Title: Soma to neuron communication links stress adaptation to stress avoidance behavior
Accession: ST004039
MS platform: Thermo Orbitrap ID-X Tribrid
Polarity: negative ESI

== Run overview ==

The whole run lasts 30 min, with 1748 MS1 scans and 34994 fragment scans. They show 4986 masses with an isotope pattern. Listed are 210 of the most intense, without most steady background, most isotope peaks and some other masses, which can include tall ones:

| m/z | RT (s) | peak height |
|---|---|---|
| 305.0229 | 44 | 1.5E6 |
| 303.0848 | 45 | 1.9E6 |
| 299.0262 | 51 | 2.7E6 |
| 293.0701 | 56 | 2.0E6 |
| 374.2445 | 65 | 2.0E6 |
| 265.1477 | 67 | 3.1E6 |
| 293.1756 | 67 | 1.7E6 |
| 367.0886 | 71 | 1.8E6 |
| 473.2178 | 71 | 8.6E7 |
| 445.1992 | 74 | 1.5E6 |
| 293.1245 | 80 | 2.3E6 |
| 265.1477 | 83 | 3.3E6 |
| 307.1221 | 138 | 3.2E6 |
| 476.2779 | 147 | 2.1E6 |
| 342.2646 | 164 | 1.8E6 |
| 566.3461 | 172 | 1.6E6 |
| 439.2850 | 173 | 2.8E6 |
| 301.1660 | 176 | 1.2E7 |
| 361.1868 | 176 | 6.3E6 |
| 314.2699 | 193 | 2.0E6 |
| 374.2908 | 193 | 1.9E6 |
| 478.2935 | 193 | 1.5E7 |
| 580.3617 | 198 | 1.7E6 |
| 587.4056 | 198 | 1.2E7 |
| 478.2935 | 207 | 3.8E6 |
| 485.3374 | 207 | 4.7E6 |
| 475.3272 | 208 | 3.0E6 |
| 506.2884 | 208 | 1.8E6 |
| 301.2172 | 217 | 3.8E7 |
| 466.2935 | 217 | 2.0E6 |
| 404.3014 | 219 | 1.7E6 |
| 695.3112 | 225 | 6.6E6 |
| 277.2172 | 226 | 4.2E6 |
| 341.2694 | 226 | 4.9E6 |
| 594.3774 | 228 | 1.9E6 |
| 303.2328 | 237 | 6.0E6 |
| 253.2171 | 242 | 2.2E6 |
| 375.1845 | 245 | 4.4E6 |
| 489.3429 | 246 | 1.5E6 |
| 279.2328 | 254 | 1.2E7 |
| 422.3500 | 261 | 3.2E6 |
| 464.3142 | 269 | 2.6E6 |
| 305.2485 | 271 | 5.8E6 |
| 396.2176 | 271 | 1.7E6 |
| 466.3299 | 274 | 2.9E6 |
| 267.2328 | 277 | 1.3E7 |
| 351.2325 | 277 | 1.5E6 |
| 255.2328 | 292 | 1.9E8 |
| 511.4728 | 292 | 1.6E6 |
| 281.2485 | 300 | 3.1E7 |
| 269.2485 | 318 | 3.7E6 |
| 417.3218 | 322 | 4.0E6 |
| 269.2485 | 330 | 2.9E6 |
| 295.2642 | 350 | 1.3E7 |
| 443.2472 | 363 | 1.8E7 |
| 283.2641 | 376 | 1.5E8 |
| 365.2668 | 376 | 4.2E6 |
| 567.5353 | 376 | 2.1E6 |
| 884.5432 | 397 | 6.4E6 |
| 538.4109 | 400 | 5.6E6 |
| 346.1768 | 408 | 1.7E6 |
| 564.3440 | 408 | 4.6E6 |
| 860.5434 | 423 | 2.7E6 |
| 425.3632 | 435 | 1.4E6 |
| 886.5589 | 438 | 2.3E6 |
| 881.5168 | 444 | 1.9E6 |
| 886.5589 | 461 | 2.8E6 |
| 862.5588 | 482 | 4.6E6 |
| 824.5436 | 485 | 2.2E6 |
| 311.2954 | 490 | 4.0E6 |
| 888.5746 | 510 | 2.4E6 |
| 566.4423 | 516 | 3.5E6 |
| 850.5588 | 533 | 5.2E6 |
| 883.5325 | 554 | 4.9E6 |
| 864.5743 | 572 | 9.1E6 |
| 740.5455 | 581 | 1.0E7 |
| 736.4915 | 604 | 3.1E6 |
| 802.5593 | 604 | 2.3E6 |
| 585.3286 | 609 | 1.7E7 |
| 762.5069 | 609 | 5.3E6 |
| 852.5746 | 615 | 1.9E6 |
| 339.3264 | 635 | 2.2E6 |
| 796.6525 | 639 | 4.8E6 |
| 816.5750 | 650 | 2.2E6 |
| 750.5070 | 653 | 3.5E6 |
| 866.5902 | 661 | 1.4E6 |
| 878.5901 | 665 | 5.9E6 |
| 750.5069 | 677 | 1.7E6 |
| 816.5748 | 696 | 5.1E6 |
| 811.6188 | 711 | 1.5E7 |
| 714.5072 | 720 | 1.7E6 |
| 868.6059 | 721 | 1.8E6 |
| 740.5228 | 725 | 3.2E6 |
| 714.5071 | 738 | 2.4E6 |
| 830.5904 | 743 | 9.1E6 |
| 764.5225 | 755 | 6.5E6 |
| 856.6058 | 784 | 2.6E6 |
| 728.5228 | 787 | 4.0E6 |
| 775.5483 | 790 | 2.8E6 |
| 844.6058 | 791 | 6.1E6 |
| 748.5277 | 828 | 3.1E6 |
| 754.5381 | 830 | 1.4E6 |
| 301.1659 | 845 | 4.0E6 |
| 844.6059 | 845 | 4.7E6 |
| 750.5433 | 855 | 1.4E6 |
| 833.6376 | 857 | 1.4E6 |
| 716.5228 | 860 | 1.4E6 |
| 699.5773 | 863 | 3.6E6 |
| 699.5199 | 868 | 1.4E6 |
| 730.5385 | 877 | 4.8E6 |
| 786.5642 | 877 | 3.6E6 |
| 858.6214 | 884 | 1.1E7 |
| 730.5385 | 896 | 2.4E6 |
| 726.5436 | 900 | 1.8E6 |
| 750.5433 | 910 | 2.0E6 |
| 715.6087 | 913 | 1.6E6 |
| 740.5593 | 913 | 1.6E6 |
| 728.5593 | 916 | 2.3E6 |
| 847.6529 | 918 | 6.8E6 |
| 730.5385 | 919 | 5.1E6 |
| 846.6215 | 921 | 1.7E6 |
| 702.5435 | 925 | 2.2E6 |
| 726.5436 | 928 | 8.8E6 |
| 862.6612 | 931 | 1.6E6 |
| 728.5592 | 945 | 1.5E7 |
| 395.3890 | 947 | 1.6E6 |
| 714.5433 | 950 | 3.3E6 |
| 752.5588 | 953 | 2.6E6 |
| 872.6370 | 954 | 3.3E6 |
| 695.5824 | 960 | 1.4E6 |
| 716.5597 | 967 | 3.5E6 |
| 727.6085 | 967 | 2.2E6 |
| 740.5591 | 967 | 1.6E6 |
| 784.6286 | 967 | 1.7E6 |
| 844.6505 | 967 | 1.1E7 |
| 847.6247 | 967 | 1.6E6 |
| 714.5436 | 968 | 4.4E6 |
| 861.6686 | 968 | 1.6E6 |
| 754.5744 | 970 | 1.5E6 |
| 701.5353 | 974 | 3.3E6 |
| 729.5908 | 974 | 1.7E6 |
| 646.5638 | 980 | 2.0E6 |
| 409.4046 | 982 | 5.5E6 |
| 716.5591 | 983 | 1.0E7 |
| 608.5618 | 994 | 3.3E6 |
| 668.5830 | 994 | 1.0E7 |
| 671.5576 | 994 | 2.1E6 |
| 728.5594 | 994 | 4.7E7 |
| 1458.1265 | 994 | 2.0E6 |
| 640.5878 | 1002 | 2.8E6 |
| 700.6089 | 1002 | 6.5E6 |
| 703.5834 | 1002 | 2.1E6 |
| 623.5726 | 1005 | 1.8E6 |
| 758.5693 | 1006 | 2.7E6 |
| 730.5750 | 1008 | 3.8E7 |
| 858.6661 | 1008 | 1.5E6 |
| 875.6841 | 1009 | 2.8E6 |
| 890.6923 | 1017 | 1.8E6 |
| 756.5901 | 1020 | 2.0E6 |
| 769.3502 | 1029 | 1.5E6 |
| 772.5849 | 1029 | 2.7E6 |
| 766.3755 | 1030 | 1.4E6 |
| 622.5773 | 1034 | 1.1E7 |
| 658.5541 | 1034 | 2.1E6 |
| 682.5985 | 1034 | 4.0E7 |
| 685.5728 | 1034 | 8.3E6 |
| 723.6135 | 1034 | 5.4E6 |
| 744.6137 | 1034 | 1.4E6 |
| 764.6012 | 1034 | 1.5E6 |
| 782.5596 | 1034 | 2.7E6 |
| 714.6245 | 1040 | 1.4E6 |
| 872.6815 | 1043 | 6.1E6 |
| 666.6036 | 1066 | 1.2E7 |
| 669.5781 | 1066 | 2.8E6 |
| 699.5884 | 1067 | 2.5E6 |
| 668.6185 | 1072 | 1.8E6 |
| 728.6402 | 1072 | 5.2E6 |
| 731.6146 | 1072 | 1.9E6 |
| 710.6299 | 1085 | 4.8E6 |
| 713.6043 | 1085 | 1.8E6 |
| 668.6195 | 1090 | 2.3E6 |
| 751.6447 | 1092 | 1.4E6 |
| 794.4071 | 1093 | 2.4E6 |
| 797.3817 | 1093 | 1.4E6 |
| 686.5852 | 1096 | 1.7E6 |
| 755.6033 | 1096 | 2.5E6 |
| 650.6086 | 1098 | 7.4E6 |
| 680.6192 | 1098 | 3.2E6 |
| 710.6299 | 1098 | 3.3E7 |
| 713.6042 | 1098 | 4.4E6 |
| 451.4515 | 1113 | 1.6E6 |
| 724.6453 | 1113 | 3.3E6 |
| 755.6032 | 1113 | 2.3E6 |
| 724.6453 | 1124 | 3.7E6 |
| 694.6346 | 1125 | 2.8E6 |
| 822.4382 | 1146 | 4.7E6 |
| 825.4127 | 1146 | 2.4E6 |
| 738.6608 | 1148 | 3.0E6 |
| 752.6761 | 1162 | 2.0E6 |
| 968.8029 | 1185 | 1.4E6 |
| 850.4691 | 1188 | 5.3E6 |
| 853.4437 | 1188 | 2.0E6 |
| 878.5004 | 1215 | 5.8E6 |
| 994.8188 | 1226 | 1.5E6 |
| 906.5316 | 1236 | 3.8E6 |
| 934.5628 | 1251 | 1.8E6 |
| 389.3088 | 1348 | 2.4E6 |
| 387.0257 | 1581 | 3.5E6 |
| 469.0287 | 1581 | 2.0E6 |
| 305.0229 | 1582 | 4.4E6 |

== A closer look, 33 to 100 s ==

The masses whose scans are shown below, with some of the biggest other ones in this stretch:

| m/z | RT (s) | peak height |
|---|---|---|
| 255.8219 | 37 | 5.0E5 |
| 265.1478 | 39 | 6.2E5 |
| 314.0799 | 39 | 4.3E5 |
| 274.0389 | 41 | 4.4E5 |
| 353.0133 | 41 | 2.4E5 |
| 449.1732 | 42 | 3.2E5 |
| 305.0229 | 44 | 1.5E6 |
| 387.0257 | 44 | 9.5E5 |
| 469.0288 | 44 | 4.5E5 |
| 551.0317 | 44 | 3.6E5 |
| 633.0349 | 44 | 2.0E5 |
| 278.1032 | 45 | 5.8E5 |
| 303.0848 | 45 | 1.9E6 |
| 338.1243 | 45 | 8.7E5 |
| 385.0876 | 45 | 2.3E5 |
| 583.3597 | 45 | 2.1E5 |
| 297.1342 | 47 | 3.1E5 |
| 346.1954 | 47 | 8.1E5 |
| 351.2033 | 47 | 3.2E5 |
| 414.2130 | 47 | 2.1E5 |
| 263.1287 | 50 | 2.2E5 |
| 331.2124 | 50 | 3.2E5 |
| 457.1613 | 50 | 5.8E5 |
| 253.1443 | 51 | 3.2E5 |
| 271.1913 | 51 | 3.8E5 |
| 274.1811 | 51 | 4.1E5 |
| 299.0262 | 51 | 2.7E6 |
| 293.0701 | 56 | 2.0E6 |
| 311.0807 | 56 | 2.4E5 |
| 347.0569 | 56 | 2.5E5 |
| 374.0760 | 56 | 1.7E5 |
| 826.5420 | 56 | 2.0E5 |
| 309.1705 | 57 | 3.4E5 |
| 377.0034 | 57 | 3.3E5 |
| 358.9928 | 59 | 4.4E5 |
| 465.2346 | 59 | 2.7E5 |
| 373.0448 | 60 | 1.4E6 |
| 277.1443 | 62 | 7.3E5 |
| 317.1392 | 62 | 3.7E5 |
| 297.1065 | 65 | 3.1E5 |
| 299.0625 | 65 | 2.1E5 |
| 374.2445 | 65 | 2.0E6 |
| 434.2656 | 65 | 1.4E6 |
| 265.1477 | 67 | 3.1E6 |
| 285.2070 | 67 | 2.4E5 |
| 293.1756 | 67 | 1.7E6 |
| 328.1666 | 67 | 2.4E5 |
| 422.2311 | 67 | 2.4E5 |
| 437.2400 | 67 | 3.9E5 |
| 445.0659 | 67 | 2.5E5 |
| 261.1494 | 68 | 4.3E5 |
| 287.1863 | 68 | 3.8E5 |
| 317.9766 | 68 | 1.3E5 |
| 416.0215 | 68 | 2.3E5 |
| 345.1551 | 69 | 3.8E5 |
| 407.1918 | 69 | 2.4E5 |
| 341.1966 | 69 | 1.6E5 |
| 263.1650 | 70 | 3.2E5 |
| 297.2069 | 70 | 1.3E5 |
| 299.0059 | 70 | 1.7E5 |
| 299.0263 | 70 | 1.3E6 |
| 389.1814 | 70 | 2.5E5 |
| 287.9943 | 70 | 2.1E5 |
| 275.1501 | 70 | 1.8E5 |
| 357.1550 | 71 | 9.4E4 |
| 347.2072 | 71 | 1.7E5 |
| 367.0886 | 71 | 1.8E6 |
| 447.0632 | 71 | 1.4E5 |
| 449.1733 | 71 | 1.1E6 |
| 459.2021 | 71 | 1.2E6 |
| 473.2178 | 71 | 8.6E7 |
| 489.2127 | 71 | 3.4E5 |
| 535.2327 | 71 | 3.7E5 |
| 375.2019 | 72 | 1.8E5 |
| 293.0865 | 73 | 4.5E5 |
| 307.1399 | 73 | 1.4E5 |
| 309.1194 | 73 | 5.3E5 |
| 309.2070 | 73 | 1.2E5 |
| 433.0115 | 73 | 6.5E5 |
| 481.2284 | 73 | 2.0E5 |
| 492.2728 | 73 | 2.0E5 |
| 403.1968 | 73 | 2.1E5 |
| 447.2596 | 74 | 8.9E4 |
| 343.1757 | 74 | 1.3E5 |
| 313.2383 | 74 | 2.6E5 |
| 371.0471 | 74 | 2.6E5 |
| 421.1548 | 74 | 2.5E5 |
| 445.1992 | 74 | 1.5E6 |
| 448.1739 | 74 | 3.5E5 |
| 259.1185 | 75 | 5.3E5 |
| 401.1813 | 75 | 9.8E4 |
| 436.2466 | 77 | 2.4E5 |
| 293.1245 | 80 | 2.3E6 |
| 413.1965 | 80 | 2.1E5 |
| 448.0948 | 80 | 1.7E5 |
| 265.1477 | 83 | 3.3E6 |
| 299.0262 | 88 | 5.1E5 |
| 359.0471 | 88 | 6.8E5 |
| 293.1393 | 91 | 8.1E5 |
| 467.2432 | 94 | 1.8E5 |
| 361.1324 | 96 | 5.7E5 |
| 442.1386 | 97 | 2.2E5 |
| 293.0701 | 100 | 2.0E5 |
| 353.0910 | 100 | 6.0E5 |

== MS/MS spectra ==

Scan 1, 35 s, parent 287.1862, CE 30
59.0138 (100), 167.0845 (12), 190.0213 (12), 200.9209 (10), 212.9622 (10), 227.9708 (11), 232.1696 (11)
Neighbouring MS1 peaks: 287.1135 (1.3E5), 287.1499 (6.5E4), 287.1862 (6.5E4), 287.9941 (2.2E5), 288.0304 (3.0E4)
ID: Composition C15H27O5-; not identified further. (p = 0.95).
Assigned peaks: 59.0138: C2H3O2-

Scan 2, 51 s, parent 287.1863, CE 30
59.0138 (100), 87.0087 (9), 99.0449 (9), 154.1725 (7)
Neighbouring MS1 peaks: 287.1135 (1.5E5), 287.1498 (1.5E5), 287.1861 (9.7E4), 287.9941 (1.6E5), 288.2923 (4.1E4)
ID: Best ion formula, uncertain: C15H27O5-. (p = 0.80) The spectrum may be mixed.
Assigned peaks: 59.0138: C2H3O2- | 87.0087: C3H3O3- | 99.0449: C5H7O2-

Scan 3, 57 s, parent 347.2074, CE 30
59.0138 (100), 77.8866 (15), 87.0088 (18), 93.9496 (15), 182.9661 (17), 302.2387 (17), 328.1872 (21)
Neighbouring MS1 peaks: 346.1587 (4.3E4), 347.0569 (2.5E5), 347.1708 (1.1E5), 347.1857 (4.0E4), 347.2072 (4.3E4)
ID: Best ion formula, uncertain: C17H31O7-. This scan alone may not settle the call. (p = 0.89) The spectrum may be mixed.
Assigned peaks: 59.0138: C2H3O2- | 87.0088: C3H3O3-

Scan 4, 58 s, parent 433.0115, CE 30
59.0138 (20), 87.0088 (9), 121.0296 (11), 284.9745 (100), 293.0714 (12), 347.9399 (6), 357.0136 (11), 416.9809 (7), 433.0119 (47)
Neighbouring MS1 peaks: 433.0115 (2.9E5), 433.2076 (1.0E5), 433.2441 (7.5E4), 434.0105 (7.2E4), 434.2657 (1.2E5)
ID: Not annotated.

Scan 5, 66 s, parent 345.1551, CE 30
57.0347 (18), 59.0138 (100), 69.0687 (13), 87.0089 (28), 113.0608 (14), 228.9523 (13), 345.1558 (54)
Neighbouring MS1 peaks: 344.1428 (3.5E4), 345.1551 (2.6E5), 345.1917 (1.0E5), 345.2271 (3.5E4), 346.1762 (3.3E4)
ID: Composition C16H25O8-; not identified further. (p = 0.97).
Assigned peaks: 57.0347: C3H5O- | 59.0138: C2H3O2- | 87.0089: C3H3O3- | 113.0608: C6H9O2- | 345.1558: precursor

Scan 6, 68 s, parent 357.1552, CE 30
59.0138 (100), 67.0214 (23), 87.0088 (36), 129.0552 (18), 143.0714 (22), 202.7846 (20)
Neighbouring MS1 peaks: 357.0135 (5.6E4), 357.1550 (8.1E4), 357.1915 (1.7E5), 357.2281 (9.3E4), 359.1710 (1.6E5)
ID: Composition C17H25O8-; not identified further. (p = 0.96).
Assigned peaks: 59.0138: C2H3O2- | 87.0088: C3H3O3- | 129.0552: C6H9O3- | 143.0714: C7H11O3-

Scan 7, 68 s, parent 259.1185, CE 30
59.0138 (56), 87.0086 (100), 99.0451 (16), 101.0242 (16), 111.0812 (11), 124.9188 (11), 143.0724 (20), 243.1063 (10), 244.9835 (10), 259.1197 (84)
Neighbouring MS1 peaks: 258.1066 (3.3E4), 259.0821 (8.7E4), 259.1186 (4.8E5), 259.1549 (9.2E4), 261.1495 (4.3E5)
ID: Composition C12H19O6-; not identified further. (p = 1.00).
Assigned peaks: 59.0138: C2H3O2- | 87.0086: C3H3O3- | 99.0451: C5H7O2- | 101.0242: C4H5O3- | 111.0812: C7H11O- | 259.1197: precursor

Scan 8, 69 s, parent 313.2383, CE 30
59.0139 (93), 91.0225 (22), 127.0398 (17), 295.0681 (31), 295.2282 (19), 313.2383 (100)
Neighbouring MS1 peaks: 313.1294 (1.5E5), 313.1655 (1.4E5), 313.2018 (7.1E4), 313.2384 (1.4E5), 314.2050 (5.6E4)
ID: Composition C18H33O4-; not identified further. (p = 0.92).
Assigned peaks: 59.0139: C2H3O2- | 127.0398: C6H7O3- | 295.2282: C18H31O3- loss of H2O | 313.2383: precursor

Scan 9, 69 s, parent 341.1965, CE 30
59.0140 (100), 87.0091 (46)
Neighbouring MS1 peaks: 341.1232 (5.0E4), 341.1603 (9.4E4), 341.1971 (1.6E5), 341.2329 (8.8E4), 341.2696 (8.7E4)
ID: Composition C18H29O6-; not identified further. (p = 0.99).
Assigned peaks: 59.0140: C2H3O2- | 87.0091: C3H3O3-

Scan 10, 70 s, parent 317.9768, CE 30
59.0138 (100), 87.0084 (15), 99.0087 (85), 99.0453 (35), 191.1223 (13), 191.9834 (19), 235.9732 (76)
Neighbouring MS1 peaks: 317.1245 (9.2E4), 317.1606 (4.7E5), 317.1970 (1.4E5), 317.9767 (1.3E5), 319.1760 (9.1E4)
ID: Probably not a sample metabolite as such: salt cluster ion, C6H11NO8PNaK-. (p = 0.84) The spectrum may be mixed.

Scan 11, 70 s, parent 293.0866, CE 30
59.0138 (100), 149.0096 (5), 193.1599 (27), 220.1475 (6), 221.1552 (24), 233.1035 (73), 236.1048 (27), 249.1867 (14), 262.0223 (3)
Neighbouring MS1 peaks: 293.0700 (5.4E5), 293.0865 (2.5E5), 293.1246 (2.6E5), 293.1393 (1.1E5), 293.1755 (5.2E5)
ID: No annotation. The spectrum may be mixed.

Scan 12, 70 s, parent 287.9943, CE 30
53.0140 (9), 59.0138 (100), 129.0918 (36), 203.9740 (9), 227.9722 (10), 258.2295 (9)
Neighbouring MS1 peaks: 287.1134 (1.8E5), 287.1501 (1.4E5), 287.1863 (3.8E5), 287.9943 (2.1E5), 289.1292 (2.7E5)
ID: No confident match or formula.

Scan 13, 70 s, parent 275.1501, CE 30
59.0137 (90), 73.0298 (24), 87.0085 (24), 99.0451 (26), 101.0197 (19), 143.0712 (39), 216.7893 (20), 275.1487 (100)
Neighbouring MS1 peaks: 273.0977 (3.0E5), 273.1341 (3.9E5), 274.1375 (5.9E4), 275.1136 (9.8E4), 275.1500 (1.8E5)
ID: Composition C13H23O6-; not identified further. (p = 0.99).
Assigned peaks: 59.0137: C2H3O2- | 73.0298: C3H5O2- | 87.0085: C3H3O3- | 99.0451: C5H7O2- | 143.0712: C7H11O3- | 275.1487: precursor

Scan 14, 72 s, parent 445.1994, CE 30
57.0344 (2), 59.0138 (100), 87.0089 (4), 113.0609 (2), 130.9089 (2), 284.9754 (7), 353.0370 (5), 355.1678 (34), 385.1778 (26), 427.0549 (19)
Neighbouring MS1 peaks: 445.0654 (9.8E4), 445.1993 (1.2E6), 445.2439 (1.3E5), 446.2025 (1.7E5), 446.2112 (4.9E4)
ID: Precursor ion composition C21H34O8P-; no structure assigned.
Assigned peaks: 59.0138: C2H3O2- | 87.0089: C3H3O3- | 355.1678: C18H28O5P- loss of C3H6O3 | 385.1778: C19H30O6P- loss of C2H4O2

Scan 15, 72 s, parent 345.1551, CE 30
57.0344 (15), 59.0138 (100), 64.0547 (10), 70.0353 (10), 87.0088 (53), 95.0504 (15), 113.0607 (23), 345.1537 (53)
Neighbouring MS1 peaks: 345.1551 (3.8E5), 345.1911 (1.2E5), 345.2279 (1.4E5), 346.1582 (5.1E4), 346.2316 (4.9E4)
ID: Composition C16H25O8-; not identified further. (p = 0.97).
Assigned peaks: 57.0344: C3H5O- | 59.0138: C2H3O2- | 87.0088: C3H3O3- | 95.0504: C6H7O- | 113.0607: C6H9O2- | 345.1537: precursor

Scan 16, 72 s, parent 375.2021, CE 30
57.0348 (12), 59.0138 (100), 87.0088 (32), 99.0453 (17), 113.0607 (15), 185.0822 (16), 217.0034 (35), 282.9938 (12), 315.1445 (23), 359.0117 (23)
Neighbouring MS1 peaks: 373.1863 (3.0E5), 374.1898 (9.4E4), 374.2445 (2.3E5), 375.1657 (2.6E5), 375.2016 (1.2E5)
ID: Composition C18H31O8-; not identified further. This ion alone may not settle the call. (p = 0.97).
Assigned peaks: 57.0348: C3H5O- | 59.0138: C2H3O2- | 87.0088: C3H3O3- | 99.0453: C5H7O2- | 113.0607: C6H9O2- | 185.0822: C9H13O4- | 315.1445: C15H23O7- loss of C3H8O

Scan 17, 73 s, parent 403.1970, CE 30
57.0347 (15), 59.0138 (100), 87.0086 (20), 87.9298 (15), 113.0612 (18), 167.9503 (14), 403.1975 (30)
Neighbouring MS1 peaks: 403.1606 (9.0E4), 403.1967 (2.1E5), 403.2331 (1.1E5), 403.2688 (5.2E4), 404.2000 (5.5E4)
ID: Composition C19H31O9-; not identified further. (p = 0.96).
Assigned peaks: 57.0347: C3H5O- | 59.0138: C2H3O2- | 87.0086: C3H3O3- | 113.0612: C6H9O2- | 403.1975: precursor

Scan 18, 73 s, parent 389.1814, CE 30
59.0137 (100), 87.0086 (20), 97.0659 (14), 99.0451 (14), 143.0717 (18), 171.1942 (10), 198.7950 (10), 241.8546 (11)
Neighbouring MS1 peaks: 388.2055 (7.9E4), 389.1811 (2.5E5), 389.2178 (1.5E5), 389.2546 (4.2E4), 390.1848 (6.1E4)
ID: Composition C18H29O9-; not identified further. (p = 0.98).
Assigned peaks: 59.0137: C2H3O2- | 87.0086: C3H3O3- | 97.0659: C6H9O- | 99.0451: C5H7O2- | 143.0717: C7H11O3-

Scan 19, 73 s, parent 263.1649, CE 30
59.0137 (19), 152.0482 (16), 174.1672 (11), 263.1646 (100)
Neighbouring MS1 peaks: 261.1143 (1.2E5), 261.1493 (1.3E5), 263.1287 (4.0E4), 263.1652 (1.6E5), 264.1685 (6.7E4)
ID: Composition C16H23O3-; not identified further. (p = 0.98).
Assigned peaks: 59.0137: C2H3O2- | 152.0482: C8H8O3-• | 263.1646: precursor

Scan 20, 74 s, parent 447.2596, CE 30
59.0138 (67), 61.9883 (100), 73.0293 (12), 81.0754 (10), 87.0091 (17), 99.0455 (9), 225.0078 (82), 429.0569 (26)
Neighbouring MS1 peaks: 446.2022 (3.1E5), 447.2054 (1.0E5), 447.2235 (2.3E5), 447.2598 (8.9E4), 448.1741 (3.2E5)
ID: Best ion formula, uncertain: C22H39O9-. This ion alone may not settle the call. Much of the strong signal is not assigned to this ion. The spectrum may be mixed.

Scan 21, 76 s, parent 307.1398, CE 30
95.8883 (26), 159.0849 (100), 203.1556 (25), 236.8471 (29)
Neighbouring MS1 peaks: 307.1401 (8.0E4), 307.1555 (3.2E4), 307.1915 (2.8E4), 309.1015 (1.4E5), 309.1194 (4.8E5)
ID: Best ion formula, uncertain: C13H23O8-. This ion alone may not settle the call. Much of the strong signal is not assigned to this ion.

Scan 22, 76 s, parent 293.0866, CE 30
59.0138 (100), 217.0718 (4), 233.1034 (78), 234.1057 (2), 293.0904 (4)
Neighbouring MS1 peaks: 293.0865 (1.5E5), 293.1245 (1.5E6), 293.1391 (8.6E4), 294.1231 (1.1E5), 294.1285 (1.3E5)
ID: Candidate ion formulas, none certain: C11H17O9- 0.53. The first would be C11H18O9 as [M-H]-. The spectrum may be mixed.

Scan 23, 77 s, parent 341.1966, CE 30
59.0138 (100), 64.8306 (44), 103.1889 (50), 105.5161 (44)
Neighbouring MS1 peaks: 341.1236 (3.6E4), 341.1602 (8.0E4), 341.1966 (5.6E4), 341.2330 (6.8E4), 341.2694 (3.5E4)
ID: Composition C18H29O6-; not identified further. This scan alone may not settle the call. The spectrum may be mixed.

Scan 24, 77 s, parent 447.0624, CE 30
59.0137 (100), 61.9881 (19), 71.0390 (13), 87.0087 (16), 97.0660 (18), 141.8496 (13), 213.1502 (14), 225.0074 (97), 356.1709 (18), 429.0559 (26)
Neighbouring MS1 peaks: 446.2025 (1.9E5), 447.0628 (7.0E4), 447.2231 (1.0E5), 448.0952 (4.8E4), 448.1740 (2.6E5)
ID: Candidate ion formulas, none certain: C17H20ClN2O8S- 0.13. The spectrum may be mixed.

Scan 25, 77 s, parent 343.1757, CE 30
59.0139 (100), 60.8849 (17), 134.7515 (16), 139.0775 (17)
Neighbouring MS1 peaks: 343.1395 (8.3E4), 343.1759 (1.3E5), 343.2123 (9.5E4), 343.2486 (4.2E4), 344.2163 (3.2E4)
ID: Composition C17H27O7-; not identified further. (p = 0.99) The spectrum may be mixed.
Assigned peaks: 59.0139: C2H3O2-

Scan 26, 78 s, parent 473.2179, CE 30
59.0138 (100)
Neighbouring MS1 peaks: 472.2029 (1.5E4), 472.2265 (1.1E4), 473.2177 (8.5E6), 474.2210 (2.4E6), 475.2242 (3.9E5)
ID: Best ion formula, uncertain: C26H33O8-. This scan alone may not settle the call. (p = 0.82).
Assigned peaks: 59.0138: C2H3O2-

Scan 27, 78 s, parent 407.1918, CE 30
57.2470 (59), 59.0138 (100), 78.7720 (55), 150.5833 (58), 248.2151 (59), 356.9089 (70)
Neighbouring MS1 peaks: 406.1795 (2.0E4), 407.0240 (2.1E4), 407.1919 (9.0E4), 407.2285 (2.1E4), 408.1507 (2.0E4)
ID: Best ion formula, uncertain: C18H31O10-. Much of the strong signal is not assigned to this ion.

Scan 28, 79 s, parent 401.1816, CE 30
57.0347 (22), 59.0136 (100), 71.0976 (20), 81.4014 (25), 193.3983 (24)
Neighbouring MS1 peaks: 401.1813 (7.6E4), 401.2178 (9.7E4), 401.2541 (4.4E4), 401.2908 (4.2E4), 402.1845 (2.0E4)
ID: Best ion formula, uncertain: C19H29O9-. (p = 0.67) The spectrum may be mixed.
Assigned peaks: 57.0347: C3H5O- | 59.0136: C2H3O2-

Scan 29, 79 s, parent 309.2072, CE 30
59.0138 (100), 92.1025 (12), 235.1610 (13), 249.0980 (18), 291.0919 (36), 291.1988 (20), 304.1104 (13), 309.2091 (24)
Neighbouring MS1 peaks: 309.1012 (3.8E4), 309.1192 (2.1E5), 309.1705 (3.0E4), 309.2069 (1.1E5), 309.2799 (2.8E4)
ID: Best ion formula, uncertain: C18H29O4-. This scan alone may not settle the call. The spectrum may be mixed.

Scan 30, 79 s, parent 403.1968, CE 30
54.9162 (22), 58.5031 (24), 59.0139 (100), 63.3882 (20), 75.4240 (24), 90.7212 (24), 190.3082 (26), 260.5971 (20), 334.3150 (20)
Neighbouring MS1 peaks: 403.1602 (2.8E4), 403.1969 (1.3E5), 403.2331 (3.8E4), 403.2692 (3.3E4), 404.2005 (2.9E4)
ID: Best ion formula, uncertain: C19H31O9-. Much of the strong signal is not assigned to this ion.

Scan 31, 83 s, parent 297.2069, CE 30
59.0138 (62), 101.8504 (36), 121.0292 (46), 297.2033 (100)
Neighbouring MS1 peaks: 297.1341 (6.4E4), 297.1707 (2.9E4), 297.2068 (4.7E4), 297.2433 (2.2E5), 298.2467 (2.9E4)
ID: Composition C17H29O4-; not identified further. (p = 0.91).
Assigned peaks: 59.0138: C2H3O2- | 121.0292: C7H5O2-

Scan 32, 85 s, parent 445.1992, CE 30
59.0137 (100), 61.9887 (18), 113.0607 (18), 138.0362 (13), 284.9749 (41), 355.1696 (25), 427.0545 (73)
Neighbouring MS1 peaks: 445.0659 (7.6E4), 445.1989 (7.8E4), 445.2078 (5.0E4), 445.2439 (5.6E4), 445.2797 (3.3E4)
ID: No annotation. The spectrum may be mixed.

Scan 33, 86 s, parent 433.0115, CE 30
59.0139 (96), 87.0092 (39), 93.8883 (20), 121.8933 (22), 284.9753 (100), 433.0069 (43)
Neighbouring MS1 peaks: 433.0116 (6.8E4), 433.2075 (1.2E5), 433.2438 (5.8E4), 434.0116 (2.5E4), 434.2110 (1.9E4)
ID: No annotation. The spectrum may be mixed.

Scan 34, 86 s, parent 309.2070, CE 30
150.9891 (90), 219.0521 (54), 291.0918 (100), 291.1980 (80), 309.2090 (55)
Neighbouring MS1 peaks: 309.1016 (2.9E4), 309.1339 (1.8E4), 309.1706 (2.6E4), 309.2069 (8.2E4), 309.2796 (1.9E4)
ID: Best ion formula, uncertain: C18H29O4-. This scan alone may not settle the call. The spectrum may be mixed.

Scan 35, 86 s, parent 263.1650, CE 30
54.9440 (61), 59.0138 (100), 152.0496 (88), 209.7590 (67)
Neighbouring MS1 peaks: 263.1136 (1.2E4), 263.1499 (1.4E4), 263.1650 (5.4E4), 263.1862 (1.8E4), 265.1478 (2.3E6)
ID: Best ion formula, uncertain: C16H23O3-. Much of the strong signal is not assigned to this ion.

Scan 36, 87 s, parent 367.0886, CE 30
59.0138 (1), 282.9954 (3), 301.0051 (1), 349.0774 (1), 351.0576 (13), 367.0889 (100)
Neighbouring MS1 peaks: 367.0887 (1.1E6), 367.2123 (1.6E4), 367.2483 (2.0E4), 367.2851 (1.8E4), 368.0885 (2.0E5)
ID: Reads as metal adduct ion. (p = 0.60)

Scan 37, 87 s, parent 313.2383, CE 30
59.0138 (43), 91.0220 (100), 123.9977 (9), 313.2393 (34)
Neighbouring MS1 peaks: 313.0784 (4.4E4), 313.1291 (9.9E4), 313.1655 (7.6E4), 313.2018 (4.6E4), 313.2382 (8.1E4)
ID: Best ion formula, uncertain: C18H33O4-. This scan alone may not settle the call. Much of the strong signal is not assigned to this ion. The spectrum may be mixed.

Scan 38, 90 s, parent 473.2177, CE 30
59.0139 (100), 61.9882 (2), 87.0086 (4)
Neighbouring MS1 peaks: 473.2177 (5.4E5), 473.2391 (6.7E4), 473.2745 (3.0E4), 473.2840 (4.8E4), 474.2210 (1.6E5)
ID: Best ion formula, uncertain: C26H33O8-. This scan alone may not settle the call. (p = 0.70).
Assigned peaks: 59.0139: C2H3O2- | 87.0086: C3H3O3-

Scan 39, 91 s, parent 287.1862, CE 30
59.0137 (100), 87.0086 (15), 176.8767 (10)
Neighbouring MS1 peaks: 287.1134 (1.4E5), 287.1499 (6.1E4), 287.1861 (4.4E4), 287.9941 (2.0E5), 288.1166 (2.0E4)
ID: Likely formula C15H28O5 ([M-H]-, ion C15H27O5-). (p = 0.73) The spectrum may be mixed.
Assigned peaks: 59.0137: C2H3O2- | 87.0086: C3H3O3-

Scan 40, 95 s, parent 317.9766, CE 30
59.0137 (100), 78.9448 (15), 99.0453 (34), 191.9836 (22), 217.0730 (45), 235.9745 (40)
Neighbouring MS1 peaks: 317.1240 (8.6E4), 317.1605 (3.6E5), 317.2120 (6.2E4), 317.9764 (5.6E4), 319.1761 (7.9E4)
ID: Probably not a sample metabolite as such: salt cluster ion, C6H11NO8PNaK-. This scan alone may not settle the call. (p = 0.81) The spectrum may be mixed.

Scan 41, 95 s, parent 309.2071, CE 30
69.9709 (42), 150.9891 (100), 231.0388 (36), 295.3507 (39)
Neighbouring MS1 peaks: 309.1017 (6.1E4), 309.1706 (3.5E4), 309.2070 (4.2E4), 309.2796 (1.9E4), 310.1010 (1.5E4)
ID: Best ion formula, uncertain: C18H29O4-. This scan alone may not settle the call. Much of the strong signal is not assigned to this ion. The spectrum may be mixed.

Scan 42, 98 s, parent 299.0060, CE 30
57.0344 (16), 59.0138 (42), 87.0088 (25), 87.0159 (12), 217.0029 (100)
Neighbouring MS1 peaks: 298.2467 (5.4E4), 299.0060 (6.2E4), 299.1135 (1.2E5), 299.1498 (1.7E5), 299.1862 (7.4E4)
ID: No annotation. The spectrum may be mixed.

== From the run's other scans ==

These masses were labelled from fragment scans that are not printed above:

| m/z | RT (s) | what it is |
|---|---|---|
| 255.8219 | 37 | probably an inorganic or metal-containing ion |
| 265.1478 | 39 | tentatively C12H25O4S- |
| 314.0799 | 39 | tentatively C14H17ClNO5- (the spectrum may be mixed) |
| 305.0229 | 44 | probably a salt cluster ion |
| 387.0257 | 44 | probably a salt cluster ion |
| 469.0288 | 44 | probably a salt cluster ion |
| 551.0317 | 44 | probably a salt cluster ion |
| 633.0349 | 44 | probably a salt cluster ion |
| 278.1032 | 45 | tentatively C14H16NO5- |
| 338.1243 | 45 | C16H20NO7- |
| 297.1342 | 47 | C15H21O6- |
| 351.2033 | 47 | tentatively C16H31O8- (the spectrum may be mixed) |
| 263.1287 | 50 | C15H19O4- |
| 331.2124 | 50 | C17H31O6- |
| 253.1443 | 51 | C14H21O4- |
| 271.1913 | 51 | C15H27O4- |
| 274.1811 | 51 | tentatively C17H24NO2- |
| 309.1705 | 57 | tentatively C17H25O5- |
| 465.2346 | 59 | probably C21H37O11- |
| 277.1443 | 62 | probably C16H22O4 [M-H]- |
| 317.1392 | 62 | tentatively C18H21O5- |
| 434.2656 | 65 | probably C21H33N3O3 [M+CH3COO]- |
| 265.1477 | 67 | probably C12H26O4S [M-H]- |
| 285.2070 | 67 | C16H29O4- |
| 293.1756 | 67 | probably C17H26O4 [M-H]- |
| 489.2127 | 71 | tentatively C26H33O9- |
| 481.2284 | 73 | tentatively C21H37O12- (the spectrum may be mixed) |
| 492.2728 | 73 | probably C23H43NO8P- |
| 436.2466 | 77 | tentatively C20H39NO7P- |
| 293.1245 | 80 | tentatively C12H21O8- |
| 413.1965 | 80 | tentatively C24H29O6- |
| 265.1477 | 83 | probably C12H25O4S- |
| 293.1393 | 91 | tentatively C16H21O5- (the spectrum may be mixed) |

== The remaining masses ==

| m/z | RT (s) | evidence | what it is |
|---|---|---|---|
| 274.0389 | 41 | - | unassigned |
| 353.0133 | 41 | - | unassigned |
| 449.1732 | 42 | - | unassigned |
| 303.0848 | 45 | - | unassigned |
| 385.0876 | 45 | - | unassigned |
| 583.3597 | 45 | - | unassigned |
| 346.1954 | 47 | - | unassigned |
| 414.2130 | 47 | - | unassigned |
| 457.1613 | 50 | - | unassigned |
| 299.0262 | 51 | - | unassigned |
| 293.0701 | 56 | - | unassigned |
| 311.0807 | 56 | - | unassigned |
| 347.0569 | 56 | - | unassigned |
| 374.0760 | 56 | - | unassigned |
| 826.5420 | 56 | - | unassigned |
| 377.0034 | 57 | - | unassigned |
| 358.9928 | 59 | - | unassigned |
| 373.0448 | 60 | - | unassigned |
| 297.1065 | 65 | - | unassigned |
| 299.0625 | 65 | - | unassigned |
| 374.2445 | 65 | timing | probably [M-H]- of the molecule that gives 434.2656 (C21H33N3O3) |
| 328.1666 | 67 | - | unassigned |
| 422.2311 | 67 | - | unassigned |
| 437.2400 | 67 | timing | probably [M+NO3]- of the molecule that gives 434.2656 (C21H33N3O3) |
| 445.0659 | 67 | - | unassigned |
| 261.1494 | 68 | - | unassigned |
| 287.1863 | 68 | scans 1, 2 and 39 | probably C15H28O5 [M-H]- (the spectrum may be mixed) |
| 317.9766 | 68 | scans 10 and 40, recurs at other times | probably a salt cluster ion (perhaps background, or a peak's tail) |
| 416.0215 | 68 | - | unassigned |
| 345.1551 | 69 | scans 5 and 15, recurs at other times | C16H25O8- (perhaps background, or a peak's tail) |
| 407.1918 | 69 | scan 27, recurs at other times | tentatively C18H31O10- (the spectrum may be mixed) (perhaps background, or a peak's tail) |
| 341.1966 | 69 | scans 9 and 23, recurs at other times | C18H29O6- (perhaps background, or a peak's tail) |
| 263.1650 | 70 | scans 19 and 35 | C16H23O3- |
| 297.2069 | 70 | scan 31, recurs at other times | C17H29O4- (perhaps background, or a peak's tail) |
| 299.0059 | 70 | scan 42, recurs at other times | unassigned (perhaps background, or a peak's tail) |
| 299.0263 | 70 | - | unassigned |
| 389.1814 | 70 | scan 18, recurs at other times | C18H29O9- (perhaps background, or a peak's tail) |
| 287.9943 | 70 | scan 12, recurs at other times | unassigned (perhaps background, or a peak's tail) |
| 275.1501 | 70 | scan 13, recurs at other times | C13H23O6- (perhaps background, or a peak's tail) |
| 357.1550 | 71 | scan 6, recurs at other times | C17H25O8- (perhaps background, or a peak's tail) |
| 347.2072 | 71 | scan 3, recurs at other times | tentatively C17H31O7- (the spectrum may be mixed) (perhaps background, or a peak's tail) |
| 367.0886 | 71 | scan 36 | probably a metal adduct ion |
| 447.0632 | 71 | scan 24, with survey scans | probably an isotope peak of 445.0659 |
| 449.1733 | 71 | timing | probably [M+Cl]- of the molecule that gives 473.2178 (tentatively C24H30O6) |
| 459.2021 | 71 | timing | probably [M+HCOO]- of the molecule that gives 473.2178 (tentatively C24H30O6) |
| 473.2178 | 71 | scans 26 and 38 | tentatively C26H33O8-, which with 459.2021 and 449.1733 fits [M+CH3COO]- of C24H30O6 |
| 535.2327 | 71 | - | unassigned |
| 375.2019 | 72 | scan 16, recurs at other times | probably C18H31O8- (perhaps background, or a peak's tail) |
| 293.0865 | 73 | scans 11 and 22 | unassigned |
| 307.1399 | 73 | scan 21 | tentatively C13H23O8- (the spectrum may be mixed) |
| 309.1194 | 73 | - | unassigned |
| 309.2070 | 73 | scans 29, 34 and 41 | tentatively C18H29O4- (the spectrum may be mixed) |
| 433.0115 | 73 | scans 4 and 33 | unassigned |
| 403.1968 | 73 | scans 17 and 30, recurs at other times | C19H31O9- (perhaps background, or a peak's tail) |
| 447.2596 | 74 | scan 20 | tentatively C22H39O9- (the spectrum may be mixed) |
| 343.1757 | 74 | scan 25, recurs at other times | C17H27O7- (the spectrum may be mixed) (perhaps background, or a peak's tail) |
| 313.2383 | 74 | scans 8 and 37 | C18H33O4- |
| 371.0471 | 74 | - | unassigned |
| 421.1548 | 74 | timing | probably [M+Cl]- of the molecule that gives 445.1992 (C19H31O6P) |
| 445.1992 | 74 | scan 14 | C21H34O8P-, which with 421.1548 and 448.1739 fits [M+CH3COO]- of C19H31O6P |
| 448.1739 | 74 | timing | probably [M+NO3]- of the molecule that gives 445.1992 (C19H31O6P) |
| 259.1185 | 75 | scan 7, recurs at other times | C12H19O6- (perhaps background, or a peak's tail) |
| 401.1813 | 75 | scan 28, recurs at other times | tentatively C19H29O9- (the spectrum may be mixed) (perhaps background, or a peak's tail) |
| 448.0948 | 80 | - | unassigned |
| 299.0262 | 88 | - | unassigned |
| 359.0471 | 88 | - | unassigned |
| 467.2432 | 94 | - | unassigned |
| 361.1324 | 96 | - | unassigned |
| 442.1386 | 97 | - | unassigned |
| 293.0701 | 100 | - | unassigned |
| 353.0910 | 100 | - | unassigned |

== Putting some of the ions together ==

- At 65 s, 3 masses probably come from one molecule, C21H33N3O3: 434.2656 [M+CH3COO]-, 374.2445 [M-H]- and 437.2400 [M+NO3]-.
- At 71 s, 3 masses probably come from one molecule, C24H30O6: 473.2178 [M+CH3COO]-, 459.2021 [M+HCOO]- and 449.1733 [M+Cl]-.
- At 74 s, 3 masses probably come from one molecule, C19H31O6P: 445.1992 [M+CH3COO]-, 421.1548 [M+Cl]- and 448.1739 [M+NO3]-.